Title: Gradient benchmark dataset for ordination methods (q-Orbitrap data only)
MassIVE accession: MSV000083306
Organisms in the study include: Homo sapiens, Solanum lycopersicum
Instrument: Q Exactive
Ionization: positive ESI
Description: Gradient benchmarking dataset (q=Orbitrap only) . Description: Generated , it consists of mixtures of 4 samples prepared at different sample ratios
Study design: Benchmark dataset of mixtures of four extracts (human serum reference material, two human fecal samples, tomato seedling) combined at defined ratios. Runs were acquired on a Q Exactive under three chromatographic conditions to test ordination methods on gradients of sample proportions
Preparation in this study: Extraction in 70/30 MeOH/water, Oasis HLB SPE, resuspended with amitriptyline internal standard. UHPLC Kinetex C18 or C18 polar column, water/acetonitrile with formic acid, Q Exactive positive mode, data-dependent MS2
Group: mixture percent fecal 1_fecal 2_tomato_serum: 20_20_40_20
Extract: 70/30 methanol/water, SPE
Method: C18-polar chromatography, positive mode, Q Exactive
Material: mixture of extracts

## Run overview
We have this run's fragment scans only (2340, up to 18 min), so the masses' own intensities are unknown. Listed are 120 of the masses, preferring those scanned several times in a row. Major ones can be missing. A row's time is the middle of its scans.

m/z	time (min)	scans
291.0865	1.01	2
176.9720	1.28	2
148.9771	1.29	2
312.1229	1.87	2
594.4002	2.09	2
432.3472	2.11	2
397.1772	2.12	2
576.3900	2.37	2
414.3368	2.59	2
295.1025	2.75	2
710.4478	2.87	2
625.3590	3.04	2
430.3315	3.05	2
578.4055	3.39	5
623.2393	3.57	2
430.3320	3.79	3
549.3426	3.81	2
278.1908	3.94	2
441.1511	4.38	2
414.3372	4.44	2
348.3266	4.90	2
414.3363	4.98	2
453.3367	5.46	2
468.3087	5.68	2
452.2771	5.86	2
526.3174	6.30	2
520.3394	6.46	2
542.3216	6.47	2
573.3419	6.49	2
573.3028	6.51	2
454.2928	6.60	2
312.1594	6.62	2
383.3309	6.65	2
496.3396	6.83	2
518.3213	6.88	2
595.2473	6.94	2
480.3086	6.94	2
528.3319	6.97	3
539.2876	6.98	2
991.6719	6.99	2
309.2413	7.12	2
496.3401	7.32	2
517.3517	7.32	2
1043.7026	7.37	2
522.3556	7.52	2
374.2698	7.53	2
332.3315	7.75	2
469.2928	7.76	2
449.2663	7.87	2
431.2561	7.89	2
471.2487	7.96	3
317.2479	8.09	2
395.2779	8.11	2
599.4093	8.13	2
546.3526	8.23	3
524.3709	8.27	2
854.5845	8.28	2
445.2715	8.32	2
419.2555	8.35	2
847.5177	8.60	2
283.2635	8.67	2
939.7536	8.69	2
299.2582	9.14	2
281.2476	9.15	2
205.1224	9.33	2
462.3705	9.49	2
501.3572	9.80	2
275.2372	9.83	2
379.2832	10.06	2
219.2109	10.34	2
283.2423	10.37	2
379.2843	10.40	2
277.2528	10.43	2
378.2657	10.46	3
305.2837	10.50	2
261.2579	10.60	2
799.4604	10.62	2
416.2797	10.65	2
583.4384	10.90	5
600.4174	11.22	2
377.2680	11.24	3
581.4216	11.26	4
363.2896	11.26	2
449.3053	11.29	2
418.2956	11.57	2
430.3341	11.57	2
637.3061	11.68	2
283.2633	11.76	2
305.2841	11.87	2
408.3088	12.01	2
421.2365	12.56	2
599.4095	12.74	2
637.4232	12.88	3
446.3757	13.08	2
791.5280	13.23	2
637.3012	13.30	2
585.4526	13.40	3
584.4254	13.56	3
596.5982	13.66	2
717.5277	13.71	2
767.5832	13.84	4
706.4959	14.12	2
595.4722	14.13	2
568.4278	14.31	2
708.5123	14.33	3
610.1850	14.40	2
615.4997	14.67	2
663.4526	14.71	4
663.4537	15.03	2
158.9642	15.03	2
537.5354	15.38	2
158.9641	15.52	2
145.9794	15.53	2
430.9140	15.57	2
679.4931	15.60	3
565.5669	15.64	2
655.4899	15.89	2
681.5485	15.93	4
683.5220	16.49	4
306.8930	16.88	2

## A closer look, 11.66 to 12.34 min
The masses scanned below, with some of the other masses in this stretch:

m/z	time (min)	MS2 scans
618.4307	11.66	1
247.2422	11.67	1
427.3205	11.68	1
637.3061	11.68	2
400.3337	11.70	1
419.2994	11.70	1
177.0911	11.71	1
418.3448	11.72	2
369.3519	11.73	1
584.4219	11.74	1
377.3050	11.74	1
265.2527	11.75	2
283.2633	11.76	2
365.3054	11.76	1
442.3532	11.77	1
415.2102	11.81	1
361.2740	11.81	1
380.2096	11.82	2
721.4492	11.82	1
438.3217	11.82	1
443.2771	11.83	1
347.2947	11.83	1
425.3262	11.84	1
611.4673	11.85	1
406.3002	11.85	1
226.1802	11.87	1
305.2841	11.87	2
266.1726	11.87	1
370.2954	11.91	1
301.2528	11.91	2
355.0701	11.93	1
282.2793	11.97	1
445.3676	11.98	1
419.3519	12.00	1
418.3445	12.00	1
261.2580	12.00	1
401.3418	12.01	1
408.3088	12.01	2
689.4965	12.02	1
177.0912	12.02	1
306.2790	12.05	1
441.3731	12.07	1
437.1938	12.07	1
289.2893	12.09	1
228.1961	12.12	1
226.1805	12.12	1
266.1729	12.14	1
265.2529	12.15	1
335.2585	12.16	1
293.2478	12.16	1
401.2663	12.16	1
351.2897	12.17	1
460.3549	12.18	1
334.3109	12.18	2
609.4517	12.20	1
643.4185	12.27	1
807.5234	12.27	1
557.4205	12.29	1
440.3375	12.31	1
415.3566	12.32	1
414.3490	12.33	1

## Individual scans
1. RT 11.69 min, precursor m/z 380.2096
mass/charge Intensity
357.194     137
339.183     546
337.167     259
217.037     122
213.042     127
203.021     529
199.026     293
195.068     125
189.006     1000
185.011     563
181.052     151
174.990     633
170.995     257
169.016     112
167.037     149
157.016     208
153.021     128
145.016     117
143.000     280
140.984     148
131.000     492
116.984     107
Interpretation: Likely metal adduct ion. Confidence 0.87.

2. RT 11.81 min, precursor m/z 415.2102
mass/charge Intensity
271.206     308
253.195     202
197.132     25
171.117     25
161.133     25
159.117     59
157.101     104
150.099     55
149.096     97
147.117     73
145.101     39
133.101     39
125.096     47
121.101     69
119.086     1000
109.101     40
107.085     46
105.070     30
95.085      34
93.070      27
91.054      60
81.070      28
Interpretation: Peaks explained: 271.206 C19H27O+, 119.086 C9H11+. Tentative composition C24H31O6+. Confidence 0.81.

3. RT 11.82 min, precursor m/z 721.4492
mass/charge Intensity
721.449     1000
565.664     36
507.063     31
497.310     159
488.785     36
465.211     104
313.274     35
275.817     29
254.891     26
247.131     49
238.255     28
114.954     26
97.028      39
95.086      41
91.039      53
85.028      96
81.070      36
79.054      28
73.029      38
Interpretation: By mass alone: 95.086 C7H11+, 91.039 C3H7O3+, 85.028 C4H5O2+, 81.070 C6H9+, 73.029 C3H5O2+. Tentative formulas, best first: C38H66NaO11+, score 0.11. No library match.

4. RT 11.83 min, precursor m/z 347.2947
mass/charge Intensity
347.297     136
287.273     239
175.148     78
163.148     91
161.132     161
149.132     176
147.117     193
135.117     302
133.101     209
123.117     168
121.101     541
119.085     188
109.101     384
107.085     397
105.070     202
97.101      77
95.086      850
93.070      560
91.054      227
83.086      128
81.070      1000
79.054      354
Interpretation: Precursor loses C2H4O2 to 287.273. Tentatively the lipid FA 23:4 (C23H38O2, [M+H]+). Confidence 0.69.

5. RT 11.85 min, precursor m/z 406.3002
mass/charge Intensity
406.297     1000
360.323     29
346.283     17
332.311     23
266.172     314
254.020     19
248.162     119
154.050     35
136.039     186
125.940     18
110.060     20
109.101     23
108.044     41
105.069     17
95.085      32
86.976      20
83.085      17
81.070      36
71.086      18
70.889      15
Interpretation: By mass alone: 154.050 C7H8NO3+, 109.101 C8H13+, 108.044 C6H6NO+, 95.085 C7H11+, 81.070 C6H9+. Formula: undetermined. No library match.

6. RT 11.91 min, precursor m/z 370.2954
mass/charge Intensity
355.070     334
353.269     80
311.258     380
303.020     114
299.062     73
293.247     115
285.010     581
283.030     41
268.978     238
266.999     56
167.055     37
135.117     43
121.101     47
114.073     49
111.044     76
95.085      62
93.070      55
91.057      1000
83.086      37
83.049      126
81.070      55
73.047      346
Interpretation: Likely siloxane background ion. Confidence 0.95.

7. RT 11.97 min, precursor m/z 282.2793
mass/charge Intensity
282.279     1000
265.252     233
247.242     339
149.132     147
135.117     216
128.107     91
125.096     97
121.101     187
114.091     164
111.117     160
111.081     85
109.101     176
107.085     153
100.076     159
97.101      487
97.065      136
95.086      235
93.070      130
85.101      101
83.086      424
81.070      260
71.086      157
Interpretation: Precursor loses NH3 to 265.252, H2O + NH3 to 247.242. Tentatively the lipid FA 18:1 amide (C18H35NO, [M+H]+). Confidence 0.52.

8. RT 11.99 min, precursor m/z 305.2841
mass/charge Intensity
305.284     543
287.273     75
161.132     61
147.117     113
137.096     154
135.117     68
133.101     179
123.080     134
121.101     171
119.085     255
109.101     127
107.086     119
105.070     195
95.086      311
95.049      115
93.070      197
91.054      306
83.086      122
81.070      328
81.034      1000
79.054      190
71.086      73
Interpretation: The ion is C21H37O+. Confidence 1.00.

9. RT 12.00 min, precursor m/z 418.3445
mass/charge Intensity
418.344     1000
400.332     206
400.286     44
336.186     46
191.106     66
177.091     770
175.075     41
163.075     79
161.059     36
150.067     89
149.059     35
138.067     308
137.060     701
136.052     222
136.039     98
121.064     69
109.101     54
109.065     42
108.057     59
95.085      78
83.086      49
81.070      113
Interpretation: By mass alone: 109.101 C8H13+, 109.065 C7H9O+, 95.085 C7H11+, 83.086 C6H11+, 81.070 C6H9+. Tentative formulas, best first: C23H49NO3P+, score 0.21. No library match.

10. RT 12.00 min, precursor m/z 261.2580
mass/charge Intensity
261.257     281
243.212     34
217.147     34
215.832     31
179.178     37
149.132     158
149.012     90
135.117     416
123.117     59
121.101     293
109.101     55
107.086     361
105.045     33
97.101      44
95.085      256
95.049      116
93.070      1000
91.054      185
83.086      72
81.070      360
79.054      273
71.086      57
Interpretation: Fragments: 107.086 C8H11+, 93.070 C7H9+, 81.070 C6H9+. The ion is C19H33+. Confidence 1.00.

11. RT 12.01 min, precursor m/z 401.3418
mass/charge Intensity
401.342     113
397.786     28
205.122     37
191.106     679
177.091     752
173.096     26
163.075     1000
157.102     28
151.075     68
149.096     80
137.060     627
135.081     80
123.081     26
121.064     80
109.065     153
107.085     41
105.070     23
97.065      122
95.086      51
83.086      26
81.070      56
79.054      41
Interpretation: The ion is C27H45O2+. Confidence 0.99.

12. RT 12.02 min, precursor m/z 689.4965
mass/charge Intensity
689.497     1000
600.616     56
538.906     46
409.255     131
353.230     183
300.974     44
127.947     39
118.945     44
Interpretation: C39H70NaO8+; most likely C39H70O8 as [M+Na]+. No structure assigned. This scan alone may not settle the call. Confidence 0.89.

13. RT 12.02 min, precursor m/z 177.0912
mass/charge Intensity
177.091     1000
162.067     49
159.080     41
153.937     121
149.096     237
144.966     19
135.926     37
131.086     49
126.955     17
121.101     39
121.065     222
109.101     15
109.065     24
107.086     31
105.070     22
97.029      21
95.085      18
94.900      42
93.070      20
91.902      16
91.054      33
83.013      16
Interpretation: The ion is C11H13O2+. Confidence 0.99.

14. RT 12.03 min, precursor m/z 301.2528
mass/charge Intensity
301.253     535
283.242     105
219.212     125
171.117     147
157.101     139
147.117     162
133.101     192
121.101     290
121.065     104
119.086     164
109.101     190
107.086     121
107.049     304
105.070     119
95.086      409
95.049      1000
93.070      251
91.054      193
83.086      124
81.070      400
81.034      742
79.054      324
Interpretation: Fragments: 95.086 C7H11+, 95.049 C6H7O+, 81.034 C5H5O+. The ion is C21H33O+. Confidence 0.99.
Candidates, with the chance of each: 2-[(1E,8Z,11Z)-heptadeca-1,8,11-trienyl]furan, CCCCCC=CCC=CCCCCCC=Cc1ccco1 as [M+H]+ (0.44); 1,4-Epoxy-16-hydroxyheneicos-1,3,12,14-tetraene, CCCCCC(O)C=CC=CCCCCCCCc1ccco1 as [M+H-H2O]+ (0.09); not listed (0.47)

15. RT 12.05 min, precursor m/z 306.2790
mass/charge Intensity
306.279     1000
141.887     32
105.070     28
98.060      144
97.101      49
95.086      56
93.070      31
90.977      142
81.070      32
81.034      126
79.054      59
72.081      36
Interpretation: Assigned ions: 98.060 C5H8NO+, 97.101 C7H13+, 95.086 C7H11+, 81.034 C5H5O+, 79.054 C6H7+, 72.081 C4H10N+. Tentatively the lipid FA 16:2 amide of pyrrolidine (C20H35NO, [M+H]+). Confidence 0.73.

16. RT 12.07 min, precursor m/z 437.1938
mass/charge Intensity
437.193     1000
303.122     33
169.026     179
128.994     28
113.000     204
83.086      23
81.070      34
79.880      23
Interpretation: Tentative composition C24H30NaO6+. This scan alone may not settle the call. Confidence 0.78.
Candidates for C24H30O6 [M+Na]+, with the chance of each: Eplerenone, COC(=O)C1CC2=CC(=O)CCC2(C)C23OC2CC2(C)C(CCC24CCC(=O)O4)C13 (0.10); not listed (0.90)

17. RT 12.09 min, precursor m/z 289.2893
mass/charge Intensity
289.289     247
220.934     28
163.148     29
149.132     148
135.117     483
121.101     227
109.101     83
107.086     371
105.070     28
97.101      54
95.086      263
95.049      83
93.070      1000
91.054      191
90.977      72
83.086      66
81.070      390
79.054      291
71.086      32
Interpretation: Fragments: 107.086 C8H11+, 93.070 C7H9+, 81.070 C6H9+, 79.054 C6H7+. The ion is C21H37+. Confidence 1.00.

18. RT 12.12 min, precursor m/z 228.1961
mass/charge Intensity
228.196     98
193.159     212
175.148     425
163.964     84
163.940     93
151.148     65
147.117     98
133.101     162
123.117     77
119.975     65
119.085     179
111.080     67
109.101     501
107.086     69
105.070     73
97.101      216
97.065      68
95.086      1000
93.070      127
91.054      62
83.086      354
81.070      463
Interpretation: The ion is C13H26NO2+. Confidence 1.00.

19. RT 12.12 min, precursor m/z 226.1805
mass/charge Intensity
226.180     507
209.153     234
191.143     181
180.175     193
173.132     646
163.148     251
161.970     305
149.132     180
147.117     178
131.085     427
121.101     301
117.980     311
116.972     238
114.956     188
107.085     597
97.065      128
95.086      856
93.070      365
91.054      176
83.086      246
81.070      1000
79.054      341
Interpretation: Level 3: related to the [M+H-H2O]+ ion of Brassylic acid, O=C(O)CCCCCCCCCCCC(=O)O, with +HN -O (-0.9840 Da). That gives C13H24NO2+. Treat the relationship as a lead only.

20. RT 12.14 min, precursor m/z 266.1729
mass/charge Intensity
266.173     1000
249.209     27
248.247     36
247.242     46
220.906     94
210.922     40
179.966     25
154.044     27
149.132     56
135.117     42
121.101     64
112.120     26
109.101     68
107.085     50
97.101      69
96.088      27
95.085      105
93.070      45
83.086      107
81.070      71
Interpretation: Tentative composition C13H25NNaO3+. This ion alone may not settle the call. Confidence 0.89.

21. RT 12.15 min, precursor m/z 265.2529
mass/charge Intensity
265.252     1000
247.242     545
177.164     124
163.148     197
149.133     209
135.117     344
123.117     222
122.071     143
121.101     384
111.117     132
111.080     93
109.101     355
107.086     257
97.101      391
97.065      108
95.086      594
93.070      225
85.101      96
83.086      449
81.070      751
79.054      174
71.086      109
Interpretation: Fragments: 247.242 C18H31+, 95.086 C7H11+, 83.086 C6H11+, 81.070 C6H9+. The ion is C18H33O+. Confidence 1.00.

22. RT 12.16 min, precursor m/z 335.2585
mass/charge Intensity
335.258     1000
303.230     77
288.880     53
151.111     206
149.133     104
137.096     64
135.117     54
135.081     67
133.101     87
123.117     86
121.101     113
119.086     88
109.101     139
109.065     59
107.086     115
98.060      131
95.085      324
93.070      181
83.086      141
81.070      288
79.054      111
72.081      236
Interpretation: The ion is C21H35O3+. Confidence 0.99.

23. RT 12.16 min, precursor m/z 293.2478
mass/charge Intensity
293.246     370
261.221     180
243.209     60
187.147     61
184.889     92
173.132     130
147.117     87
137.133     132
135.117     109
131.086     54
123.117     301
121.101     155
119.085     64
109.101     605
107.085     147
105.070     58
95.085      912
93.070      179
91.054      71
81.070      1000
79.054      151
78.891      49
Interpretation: C19H33O2+; most likely C19H32O2 as [M+H]+. No structure assigned. Confidence 0.91.

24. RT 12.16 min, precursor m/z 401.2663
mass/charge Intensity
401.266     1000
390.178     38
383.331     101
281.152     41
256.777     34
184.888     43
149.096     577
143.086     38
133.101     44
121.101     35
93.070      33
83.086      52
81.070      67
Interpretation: C23H38NaO4+; most likely C23H38O4 as [M+Na]+. No structure assigned. This ion alone may not settle the call. Confidence 0.83.

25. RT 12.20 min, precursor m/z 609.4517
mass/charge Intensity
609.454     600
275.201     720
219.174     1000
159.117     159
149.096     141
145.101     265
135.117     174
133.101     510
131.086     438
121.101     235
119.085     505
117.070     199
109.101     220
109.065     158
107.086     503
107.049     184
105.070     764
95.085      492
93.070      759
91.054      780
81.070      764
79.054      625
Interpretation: Fragments: 219.174 C15H23O+, 91.054 C7H7+, 81.070 C6H9+. Tentative composition C39H61O5+.

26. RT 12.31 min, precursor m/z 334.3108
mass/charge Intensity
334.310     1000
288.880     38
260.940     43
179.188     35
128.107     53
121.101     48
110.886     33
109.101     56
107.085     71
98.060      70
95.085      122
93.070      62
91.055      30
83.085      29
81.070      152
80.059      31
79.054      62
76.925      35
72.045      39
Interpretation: Fragment formulas: 95.085 C7H11+, 81.070 C6H9+. The ion is C22H40NO+. Confidence 0.99.

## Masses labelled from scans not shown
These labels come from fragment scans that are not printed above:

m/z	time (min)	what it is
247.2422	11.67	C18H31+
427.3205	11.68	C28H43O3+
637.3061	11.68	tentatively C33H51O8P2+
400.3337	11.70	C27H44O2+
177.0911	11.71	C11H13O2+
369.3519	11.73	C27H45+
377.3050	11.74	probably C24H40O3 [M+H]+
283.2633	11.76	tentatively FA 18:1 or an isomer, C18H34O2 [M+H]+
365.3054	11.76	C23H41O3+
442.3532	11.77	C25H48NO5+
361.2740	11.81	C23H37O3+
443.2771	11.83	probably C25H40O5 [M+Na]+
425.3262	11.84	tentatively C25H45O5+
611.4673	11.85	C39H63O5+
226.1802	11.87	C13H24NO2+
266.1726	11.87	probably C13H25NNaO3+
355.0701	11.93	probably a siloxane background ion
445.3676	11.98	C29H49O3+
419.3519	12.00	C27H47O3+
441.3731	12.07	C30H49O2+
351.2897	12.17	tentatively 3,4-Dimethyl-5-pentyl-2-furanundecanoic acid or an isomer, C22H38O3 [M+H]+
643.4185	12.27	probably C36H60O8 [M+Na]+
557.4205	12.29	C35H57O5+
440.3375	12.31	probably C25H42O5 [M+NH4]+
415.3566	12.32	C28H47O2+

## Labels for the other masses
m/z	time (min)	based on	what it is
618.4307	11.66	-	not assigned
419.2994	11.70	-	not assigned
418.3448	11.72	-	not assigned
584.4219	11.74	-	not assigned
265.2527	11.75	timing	probably [M+H-H2O]+ of the molecule that gives 283.2633 (tentatively FA 18:1 or an isomer)
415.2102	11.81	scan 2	tentatively C24H31O6+
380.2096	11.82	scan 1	probably a metal adduct ion
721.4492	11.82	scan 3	not assigned
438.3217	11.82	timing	probably [M+NH4]+ of the molecule that gives 443.2771 (C25H40O5)
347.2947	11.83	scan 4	tentatively FA 23:4, C23H38O2 [M+H]+
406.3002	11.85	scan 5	not assigned
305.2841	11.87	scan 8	C21H37O+
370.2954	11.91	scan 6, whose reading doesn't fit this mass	not assigned
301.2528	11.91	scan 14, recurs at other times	C21H33O+ (perhaps background, or a peak's tail)
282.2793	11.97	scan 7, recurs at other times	tentatively FA 18:1 amide, C18H35NO [M+H]+, usually a lab contaminant (perhaps background, or a peak's tail)
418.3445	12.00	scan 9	not assigned
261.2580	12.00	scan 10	C19H33+
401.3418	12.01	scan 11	C27H45O2+
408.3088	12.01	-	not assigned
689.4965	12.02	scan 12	probably C39H70O8 [M+Na]+
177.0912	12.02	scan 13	C11H13O2+
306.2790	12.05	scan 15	tentatively FA 16:2 amide of pyrrolidine, C20H35NO [M+H]+
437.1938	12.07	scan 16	tentatively C24H30NaO6+
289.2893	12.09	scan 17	C21H37+
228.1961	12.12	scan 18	C13H26NO2+
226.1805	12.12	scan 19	C13H24NO2+
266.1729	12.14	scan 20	tentatively C13H25NNaO3+
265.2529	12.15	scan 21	C18H33O+
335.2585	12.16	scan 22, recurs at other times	C21H35O3+ (perhaps background, or a peak's tail)
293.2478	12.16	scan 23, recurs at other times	probably C19H32O2 [M+H]+ (perhaps background, or a peak's tail)
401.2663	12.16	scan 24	probably C23H38O4 [M+Na]+
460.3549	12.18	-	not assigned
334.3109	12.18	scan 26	C22H40NO+
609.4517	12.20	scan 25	tentatively C39H61O5+
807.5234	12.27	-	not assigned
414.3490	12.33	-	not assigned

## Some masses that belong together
- At 11.76 min, 2 masses probably come from one molecule, tentatively FA 18:1 or an isomer (C18H34O2): 283.2633 [M+H]+ and 265.2527 [M+H-H2O]+.
- At 11.83 min, 2 masses probably come from one molecule, C25H40O5: 443.2771 [M+Na]+ and 438.3217 [M+NH4]+.